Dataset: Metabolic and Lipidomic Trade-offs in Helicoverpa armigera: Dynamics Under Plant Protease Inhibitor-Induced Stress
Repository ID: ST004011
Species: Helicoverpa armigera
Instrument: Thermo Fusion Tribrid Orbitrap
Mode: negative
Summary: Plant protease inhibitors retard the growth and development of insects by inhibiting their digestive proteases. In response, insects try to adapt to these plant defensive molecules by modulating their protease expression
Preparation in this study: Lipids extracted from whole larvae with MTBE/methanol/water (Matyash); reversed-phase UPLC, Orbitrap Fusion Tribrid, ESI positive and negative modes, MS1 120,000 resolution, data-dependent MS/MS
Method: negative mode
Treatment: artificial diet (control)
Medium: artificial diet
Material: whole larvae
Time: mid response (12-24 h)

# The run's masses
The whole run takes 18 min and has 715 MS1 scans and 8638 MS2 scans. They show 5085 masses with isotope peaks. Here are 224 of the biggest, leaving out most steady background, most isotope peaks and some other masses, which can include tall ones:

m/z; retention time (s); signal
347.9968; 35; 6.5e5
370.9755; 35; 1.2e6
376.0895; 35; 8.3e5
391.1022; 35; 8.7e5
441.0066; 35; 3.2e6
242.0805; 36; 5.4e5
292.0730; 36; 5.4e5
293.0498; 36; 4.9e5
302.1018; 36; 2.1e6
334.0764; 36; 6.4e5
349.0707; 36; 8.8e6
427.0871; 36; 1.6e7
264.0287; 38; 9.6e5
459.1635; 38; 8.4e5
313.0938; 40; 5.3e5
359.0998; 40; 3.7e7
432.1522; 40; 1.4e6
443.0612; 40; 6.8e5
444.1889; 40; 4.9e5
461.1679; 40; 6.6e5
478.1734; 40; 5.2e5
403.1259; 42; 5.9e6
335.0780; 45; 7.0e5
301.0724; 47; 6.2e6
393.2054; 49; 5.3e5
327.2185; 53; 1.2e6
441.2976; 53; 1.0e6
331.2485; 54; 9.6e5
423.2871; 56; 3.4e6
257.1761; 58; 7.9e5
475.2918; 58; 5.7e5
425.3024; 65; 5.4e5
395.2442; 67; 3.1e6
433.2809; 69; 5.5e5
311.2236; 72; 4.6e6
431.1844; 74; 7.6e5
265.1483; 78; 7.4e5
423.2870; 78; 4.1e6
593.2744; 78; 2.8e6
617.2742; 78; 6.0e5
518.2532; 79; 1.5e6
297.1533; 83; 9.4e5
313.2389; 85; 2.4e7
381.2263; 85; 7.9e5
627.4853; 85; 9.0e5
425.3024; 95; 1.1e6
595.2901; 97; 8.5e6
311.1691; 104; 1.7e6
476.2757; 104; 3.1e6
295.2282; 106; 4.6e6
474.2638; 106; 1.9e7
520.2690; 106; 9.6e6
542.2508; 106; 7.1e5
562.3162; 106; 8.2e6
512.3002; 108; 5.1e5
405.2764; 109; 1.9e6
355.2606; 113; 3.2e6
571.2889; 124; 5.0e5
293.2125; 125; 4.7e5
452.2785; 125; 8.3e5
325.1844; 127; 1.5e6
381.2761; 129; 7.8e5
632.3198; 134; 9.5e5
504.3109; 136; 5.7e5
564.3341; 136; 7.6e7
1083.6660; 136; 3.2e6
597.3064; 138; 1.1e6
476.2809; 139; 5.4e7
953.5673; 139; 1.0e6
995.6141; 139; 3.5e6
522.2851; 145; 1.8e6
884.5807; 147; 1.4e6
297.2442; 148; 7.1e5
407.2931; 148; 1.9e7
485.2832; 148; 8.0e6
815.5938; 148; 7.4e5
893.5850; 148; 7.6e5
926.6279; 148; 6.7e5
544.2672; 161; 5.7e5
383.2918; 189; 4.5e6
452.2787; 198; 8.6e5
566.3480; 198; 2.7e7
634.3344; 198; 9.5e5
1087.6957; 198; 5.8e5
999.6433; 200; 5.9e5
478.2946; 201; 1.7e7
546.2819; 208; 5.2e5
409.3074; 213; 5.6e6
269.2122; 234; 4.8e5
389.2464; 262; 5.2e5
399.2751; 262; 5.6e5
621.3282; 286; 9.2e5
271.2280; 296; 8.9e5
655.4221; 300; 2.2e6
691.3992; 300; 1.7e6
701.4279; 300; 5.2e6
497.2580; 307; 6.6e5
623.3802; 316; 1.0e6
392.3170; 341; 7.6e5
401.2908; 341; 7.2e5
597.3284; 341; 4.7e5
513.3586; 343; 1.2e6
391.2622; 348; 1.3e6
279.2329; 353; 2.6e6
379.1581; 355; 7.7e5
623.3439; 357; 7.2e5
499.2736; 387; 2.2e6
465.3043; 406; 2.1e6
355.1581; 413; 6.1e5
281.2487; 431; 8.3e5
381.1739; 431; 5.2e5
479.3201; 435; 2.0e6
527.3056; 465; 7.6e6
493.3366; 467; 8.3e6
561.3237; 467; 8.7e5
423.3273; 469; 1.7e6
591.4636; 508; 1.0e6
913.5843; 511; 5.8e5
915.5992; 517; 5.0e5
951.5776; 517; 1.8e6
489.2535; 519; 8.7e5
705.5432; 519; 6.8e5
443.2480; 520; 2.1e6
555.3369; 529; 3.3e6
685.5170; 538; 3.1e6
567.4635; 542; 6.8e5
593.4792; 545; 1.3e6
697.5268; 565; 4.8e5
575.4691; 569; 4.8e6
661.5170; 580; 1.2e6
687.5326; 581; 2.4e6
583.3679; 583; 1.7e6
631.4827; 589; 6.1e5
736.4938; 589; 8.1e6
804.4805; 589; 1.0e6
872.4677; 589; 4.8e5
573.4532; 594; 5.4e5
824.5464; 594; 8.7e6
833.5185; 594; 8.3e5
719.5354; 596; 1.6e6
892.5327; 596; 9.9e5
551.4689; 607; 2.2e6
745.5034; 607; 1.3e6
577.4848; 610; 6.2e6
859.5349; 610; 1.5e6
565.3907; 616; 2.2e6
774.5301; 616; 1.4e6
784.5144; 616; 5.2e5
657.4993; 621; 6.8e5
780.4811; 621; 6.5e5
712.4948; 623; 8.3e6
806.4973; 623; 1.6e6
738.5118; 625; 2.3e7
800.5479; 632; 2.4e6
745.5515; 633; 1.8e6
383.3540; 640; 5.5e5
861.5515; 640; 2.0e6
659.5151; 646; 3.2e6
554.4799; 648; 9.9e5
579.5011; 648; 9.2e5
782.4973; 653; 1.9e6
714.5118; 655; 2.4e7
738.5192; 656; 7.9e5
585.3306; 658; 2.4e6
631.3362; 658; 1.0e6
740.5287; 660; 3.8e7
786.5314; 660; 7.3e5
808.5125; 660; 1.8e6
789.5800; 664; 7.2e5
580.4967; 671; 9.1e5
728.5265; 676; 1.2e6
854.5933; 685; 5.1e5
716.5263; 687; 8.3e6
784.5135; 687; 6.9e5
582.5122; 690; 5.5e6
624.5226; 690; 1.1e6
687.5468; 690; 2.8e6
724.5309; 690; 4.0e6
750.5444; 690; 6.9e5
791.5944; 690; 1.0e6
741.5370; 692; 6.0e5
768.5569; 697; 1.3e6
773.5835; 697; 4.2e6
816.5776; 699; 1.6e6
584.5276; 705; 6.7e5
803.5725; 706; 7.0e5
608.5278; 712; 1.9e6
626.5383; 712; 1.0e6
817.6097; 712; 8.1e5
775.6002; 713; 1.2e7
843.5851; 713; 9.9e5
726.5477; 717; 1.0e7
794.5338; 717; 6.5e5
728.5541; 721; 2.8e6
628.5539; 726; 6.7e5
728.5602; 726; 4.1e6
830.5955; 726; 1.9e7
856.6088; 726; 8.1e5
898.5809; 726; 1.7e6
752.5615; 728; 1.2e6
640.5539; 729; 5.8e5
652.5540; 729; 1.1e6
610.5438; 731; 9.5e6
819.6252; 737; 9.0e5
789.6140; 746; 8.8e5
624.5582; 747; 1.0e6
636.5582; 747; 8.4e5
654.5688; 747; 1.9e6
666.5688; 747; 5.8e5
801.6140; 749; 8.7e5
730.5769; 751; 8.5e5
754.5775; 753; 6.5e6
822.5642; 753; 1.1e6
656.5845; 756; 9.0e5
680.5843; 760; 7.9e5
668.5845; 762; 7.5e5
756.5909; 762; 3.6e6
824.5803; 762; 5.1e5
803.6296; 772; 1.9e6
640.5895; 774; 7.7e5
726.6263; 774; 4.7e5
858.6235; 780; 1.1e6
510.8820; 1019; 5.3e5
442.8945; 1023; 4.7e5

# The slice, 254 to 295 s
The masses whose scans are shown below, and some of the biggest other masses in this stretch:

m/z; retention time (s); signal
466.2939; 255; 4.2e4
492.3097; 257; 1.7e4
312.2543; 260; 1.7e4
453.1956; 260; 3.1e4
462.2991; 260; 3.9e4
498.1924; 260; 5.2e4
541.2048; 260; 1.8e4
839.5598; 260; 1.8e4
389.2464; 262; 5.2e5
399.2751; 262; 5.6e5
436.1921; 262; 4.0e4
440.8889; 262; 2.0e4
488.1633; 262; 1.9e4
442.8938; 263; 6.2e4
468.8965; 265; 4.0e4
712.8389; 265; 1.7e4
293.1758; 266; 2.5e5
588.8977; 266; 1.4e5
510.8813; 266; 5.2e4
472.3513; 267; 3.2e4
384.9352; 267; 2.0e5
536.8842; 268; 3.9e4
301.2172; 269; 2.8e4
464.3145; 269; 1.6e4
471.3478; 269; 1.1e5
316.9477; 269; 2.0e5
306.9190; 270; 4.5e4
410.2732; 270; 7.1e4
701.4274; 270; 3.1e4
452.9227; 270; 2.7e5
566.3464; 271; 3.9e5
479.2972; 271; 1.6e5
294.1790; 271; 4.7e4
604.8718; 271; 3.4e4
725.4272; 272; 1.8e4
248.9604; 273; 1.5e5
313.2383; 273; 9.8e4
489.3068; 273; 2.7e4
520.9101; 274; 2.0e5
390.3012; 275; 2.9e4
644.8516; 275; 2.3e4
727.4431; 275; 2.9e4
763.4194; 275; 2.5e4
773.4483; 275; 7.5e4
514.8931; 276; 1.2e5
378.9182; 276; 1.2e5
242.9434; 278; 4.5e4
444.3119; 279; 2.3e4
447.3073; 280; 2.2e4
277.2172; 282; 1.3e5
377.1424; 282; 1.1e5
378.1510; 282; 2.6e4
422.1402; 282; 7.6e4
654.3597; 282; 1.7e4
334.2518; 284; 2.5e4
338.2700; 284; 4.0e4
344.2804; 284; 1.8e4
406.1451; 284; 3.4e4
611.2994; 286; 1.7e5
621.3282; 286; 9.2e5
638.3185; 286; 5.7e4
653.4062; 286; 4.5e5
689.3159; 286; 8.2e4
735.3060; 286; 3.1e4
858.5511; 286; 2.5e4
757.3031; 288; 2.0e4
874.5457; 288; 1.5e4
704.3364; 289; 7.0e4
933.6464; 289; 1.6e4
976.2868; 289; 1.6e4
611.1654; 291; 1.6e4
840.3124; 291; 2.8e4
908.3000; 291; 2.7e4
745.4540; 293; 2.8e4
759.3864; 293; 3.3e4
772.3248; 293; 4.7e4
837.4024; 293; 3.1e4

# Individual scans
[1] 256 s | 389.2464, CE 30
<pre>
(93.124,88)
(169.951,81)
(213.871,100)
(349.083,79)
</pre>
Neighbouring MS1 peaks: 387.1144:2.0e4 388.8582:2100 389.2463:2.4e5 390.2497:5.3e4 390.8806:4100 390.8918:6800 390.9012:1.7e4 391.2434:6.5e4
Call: Best ion formula, uncertain: C20H38O5P-. Another ion of the same compound would help confirm this. Much of the strong signal is not assigned to this ion.

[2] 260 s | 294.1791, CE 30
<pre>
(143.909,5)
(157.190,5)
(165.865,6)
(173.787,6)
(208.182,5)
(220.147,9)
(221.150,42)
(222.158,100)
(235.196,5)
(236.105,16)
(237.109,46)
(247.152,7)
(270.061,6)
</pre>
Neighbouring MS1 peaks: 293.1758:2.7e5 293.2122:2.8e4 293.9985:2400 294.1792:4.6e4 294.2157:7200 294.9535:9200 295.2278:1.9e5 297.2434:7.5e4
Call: Composition C17H25O4-; not identified further. The selected precursor is its M+1 isotope peak.

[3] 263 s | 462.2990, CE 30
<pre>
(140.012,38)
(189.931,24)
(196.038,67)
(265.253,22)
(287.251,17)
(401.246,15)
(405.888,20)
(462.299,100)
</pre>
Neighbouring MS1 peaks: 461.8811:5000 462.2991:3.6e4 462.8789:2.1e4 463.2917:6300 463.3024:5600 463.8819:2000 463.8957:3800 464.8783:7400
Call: Ion C23H45NO6P-, likely [M-H]- of C23H46NO6P; structure open.
Peaks: 140.012 C2H7NO4P- | 196.038 C5H11NO5P- | 265.253 C18H33O- | 401.246 C21H38O5P- (loss of C2H7NO) | 462.299 precursor

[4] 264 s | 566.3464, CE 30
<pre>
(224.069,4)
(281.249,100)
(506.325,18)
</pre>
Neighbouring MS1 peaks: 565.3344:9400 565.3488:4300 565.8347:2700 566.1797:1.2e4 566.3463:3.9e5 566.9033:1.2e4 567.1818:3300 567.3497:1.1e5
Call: Level 3: LPC 18:1 | C26H52NO7P | [M+HCOO]-. Double-bond position and branching are not determined.
Peaks: 224.069 C7H15NO5P- | 281.249 C18H33O2- | 506.325 C25H49NO7P- (loss of C2H4O2)

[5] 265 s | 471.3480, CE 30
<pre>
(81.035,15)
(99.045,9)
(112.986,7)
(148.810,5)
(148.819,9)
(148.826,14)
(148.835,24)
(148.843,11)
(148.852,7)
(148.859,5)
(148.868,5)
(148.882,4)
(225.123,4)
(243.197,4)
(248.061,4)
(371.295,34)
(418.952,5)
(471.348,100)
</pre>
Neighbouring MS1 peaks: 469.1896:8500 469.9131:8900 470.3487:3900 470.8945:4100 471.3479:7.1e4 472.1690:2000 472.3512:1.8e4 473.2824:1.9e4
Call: Ion C30H47O4-, likely [M-H]- of C30H48O4; structure open.

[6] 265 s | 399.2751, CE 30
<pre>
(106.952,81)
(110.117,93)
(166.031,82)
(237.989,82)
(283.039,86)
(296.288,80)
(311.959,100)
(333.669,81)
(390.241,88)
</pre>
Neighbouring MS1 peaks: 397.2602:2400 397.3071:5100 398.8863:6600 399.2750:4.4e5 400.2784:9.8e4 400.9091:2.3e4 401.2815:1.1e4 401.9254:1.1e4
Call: Best ion formula, uncertain: C22H39O6-. Much of the strong signal is not assigned to this ion.

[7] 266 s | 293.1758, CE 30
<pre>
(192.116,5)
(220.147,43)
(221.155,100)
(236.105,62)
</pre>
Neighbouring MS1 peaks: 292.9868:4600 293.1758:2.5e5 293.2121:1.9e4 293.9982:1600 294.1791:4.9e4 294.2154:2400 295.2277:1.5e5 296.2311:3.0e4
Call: The ion is best explained as C17H25O4-.
Peaks: 220.147 C14H20O2-• | 221.155 C14H21O2- (loss of C3H4O2) | 236.105 C13H16O4-•

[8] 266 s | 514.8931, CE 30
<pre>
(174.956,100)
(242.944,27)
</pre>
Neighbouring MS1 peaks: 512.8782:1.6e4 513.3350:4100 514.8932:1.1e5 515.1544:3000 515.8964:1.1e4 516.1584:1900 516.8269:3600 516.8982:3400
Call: Likely inorganic or metal-containing ion.

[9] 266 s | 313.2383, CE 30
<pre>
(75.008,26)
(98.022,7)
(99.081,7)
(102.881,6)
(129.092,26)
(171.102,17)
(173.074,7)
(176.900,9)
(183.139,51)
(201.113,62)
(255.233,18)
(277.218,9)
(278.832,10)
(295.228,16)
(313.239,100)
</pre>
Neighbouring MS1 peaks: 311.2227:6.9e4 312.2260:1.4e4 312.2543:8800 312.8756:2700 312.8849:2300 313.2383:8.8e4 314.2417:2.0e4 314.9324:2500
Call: Composition C18H33O4-; not identified further. Class: Fatty Acyls.
Peaks: 75.008 C2H3O3- | 99.081 C6H11O- | 129.092 C7H13O2- | 171.102 C9H15O3- | 183.139 C11H19O2- | 201.113 C10H17O4- | 255.233 C16H31O2- (loss of C2H2O2) | 277.218 C18H29O2- (loss of 2 H2O) | 295.228 C18H31O3- (loss of H2O) | 313.239 precursor

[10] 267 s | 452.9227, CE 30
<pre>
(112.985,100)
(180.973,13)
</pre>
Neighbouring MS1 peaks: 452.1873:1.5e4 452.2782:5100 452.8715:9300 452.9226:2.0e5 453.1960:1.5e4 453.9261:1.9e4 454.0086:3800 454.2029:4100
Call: Likely inorganic or metal-containing ion.

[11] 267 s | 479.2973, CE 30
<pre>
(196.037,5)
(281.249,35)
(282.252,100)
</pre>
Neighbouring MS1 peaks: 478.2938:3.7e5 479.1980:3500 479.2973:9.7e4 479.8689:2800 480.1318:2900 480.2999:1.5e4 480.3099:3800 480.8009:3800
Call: Composition C23H45NO7P-; not identified further. The selected precursor is its M+1 isotope peak.

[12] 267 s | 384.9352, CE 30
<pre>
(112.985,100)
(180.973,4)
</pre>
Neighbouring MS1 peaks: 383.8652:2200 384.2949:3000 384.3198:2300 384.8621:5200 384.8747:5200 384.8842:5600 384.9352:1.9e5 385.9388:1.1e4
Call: Reads as salt cluster ion (C6O6F9Na2-).

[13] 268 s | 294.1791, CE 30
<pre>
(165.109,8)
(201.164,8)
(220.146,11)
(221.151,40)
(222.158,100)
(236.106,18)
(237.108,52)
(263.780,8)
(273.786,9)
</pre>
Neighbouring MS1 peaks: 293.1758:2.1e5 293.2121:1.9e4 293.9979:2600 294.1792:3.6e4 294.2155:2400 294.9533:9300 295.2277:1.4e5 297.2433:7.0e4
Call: Composition C17H25O4-; not identified further. The selected precursor is its M+1 isotope peak.

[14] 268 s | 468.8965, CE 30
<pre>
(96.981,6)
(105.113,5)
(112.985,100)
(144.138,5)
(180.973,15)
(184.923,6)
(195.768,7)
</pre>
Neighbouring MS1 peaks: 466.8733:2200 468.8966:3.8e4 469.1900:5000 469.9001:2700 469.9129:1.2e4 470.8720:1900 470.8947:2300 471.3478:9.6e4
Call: Likely inorganic or metal-containing ion.

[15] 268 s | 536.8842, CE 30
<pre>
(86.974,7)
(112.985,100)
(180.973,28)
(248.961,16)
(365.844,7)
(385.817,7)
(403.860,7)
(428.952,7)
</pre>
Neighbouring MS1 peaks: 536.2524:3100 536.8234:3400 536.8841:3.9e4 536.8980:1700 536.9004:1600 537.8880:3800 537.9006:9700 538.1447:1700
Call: Likely inorganic or metal-containing ion.

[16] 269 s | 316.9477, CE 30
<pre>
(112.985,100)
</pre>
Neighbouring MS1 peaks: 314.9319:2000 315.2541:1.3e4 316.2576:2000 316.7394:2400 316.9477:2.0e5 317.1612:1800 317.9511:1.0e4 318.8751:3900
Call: Likely inorganic or metal-containing ion. This scan alone may not settle the call.

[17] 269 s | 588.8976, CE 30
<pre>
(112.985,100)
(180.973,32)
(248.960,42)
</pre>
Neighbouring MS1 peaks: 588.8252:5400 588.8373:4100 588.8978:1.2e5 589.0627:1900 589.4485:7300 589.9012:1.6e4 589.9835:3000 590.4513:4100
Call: Likely inorganic or metal-containing ion.

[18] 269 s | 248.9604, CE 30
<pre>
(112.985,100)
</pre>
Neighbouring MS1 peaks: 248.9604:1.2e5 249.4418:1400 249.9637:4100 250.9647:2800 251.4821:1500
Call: Likely inorganic or metal-containing ion.

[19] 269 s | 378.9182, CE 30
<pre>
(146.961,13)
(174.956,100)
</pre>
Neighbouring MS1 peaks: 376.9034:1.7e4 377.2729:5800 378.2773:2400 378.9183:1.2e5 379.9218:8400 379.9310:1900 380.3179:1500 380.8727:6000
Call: Likely inorganic or metal-containing ion. This scan alone may not settle the call.

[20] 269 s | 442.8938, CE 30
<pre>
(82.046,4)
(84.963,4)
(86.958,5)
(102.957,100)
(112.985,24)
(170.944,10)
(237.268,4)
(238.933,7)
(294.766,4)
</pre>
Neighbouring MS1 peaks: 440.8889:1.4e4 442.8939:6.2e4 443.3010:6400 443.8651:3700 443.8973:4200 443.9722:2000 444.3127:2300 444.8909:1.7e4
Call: Likely inorganic or metal-containing ion.

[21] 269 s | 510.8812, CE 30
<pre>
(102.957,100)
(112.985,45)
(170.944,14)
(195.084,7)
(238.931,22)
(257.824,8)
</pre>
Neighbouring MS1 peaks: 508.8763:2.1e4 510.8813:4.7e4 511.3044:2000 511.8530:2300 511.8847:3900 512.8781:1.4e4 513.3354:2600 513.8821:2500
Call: Likely inorganic or metal-containing ion.

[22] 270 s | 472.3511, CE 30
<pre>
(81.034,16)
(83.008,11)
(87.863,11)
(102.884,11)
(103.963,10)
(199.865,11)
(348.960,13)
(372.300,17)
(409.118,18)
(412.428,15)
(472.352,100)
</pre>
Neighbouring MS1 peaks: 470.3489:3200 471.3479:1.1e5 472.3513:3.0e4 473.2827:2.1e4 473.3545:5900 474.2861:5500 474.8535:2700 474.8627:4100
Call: Best ion formula, uncertain: C30H47O4-. The selected precursor is its M+1 isotope peak.

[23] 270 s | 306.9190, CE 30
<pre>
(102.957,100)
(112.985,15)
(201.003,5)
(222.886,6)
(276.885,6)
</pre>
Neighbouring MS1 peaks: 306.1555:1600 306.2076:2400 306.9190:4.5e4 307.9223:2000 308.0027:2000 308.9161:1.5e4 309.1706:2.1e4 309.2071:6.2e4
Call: Likely inorganic or metal-containing ion.

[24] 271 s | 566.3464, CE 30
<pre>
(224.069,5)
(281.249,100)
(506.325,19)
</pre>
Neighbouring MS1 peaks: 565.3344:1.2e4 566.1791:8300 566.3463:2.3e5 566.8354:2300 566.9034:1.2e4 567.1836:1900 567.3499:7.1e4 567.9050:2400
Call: Fragments are those of a lysophosphatidylcholine. Mass fits LPC 18:1, C26H52NO7P, as [M+HCOO]-. The chain is known only by its carbons and double bonds.
Peaks: 224.069 C7H15NO5P- | 281.249 C18H33O2- | 506.325 C25H49NO7P- (loss of C2H4O2)

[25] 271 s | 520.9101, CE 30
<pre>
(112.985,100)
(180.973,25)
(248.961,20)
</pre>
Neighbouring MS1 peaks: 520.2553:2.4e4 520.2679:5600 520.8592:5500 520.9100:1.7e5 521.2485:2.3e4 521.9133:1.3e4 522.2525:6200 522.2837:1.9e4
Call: Likely inorganic or metal-containing ion.

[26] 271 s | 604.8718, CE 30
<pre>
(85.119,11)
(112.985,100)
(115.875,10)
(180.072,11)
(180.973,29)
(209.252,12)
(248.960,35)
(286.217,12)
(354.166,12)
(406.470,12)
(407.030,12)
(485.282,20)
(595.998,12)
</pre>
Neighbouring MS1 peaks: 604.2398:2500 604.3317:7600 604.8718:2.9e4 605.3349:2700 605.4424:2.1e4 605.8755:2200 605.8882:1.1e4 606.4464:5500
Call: Likely inorganic or metal-containing ion. The spectrum may be mixed.

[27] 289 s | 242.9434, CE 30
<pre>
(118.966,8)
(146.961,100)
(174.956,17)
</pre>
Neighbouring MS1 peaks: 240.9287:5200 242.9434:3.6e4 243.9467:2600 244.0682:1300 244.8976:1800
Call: Likely inorganic or metal-containing ion. This scan alone may not settle the call.

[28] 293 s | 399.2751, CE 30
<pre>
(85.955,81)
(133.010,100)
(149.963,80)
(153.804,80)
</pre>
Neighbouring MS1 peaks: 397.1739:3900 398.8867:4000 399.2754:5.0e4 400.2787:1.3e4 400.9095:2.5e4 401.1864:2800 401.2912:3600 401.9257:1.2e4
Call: Best ion formula, uncertain: C22H39O6-. Much of the strong signal is not assigned to this ion.

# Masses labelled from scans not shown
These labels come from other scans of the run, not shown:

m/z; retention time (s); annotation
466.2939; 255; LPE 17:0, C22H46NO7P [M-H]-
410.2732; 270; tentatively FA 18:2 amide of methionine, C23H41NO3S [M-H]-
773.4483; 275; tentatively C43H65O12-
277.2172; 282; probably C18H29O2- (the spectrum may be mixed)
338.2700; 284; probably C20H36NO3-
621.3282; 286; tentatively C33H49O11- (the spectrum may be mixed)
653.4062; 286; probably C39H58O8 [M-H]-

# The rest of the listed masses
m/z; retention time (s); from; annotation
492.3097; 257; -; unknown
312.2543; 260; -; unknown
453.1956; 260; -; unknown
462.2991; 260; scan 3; probably C23H46NO6P [M-H]-
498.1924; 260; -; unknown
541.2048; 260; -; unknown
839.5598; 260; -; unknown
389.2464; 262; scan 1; tentatively C20H38O5P- (the spectrum may be mixed)
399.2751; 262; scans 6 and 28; tentatively C22H39O6- (the spectrum may be mixed)
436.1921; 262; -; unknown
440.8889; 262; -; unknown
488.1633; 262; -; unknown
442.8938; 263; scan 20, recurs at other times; probably an inorganic or metal-containing ion (perhaps background, or a peak's tail)
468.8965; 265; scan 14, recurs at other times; probably an inorganic or metal-containing ion (perhaps background, or a peak's tail)
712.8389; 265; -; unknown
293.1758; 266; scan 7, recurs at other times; C17H25O4- (perhaps background, or a peak's tail)
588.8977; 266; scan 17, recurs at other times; probably an inorganic or metal-containing ion (perhaps background, or a peak's tail)
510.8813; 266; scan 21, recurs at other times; probably an inorganic or metal-containing ion (perhaps background, or a peak's tail)
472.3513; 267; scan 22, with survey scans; probably an isotope peak of 471.3478
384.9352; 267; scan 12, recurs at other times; probably a salt cluster ion (perhaps background, or a peak's tail)
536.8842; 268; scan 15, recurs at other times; probably an inorganic or metal-containing ion (perhaps background, or a peak's tail)
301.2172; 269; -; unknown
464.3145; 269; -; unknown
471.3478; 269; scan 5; probably C30H48O4 [M-H]-
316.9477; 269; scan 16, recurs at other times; probably an inorganic or metal-containing ion (perhaps background, or a peak's tail)
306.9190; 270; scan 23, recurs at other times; probably an inorganic or metal-containing ion (perhaps background, or a peak's tail)
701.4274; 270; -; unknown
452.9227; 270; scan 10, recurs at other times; probably an inorganic or metal-containing ion (perhaps background, or a peak's tail)
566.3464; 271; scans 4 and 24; LPC 18:1, C26H52NO7P [M+HCOO]-
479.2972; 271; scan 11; perhaps an isotope peak of C23H45NO7P-
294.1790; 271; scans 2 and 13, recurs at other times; perhaps an isotope peak of C17H25O4- (perhaps background, or a peak's tail)
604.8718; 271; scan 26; probably an inorganic or metal-containing ion
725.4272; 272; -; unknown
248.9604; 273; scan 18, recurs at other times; probably an inorganic or metal-containing ion (perhaps background, or a peak's tail)
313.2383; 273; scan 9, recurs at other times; C18H33O4- (perhaps background, or a peak's tail)
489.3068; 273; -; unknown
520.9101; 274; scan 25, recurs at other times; probably an inorganic or metal-containing ion (perhaps background, or a peak's tail)
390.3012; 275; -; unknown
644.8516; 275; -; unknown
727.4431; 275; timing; probably [M-H]- of the molecule that gives 773.4483 (tentatively C42H64O10)
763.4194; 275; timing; probably [M+Cl]- of the molecule that gives 773.4483 (tentatively C42H64O10)
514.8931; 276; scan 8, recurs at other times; probably an inorganic or metal-containing ion (perhaps background, or a peak's tail)
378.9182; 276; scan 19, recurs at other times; probably an inorganic or metal-containing ion (perhaps background, or a peak's tail)
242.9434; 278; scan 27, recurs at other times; probably an inorganic or metal-containing ion (perhaps background, or a peak's tail)
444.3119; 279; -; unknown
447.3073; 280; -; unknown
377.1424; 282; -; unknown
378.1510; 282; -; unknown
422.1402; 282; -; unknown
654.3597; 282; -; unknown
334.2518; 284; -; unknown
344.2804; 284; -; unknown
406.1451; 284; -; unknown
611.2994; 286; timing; probably [M+Cl]- of the molecule that gives 621.3282 (tentatively C32H48O9)
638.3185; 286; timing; probably [M+NO3]- of the molecule that gives 621.3282 (tentatively C32H48O9)
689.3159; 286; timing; probably [M+HCOO+HCOONa]- of the molecule that gives 621.3282 (tentatively C32H48O9)
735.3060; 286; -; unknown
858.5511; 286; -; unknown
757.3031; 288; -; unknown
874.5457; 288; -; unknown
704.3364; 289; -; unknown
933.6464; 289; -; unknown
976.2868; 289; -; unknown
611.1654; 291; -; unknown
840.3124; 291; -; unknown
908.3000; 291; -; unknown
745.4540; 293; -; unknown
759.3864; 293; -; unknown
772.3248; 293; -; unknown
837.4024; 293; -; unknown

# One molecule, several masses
- At 275 s, 3 masses probably come from one molecule, C42H64O10: 773.4483 [M+HCOO]-, 727.4431 [M-H]- and 763.4194 [M+Cl]-.
- At 286 s, 4 masses probably come from one molecule, C32H48O9: 621.3282 [M+HCOO]-, 611.2994 [M+Cl]-, 638.3185 [M+NO3]- and 689.3159 [M+HCOO+HCOONa]-.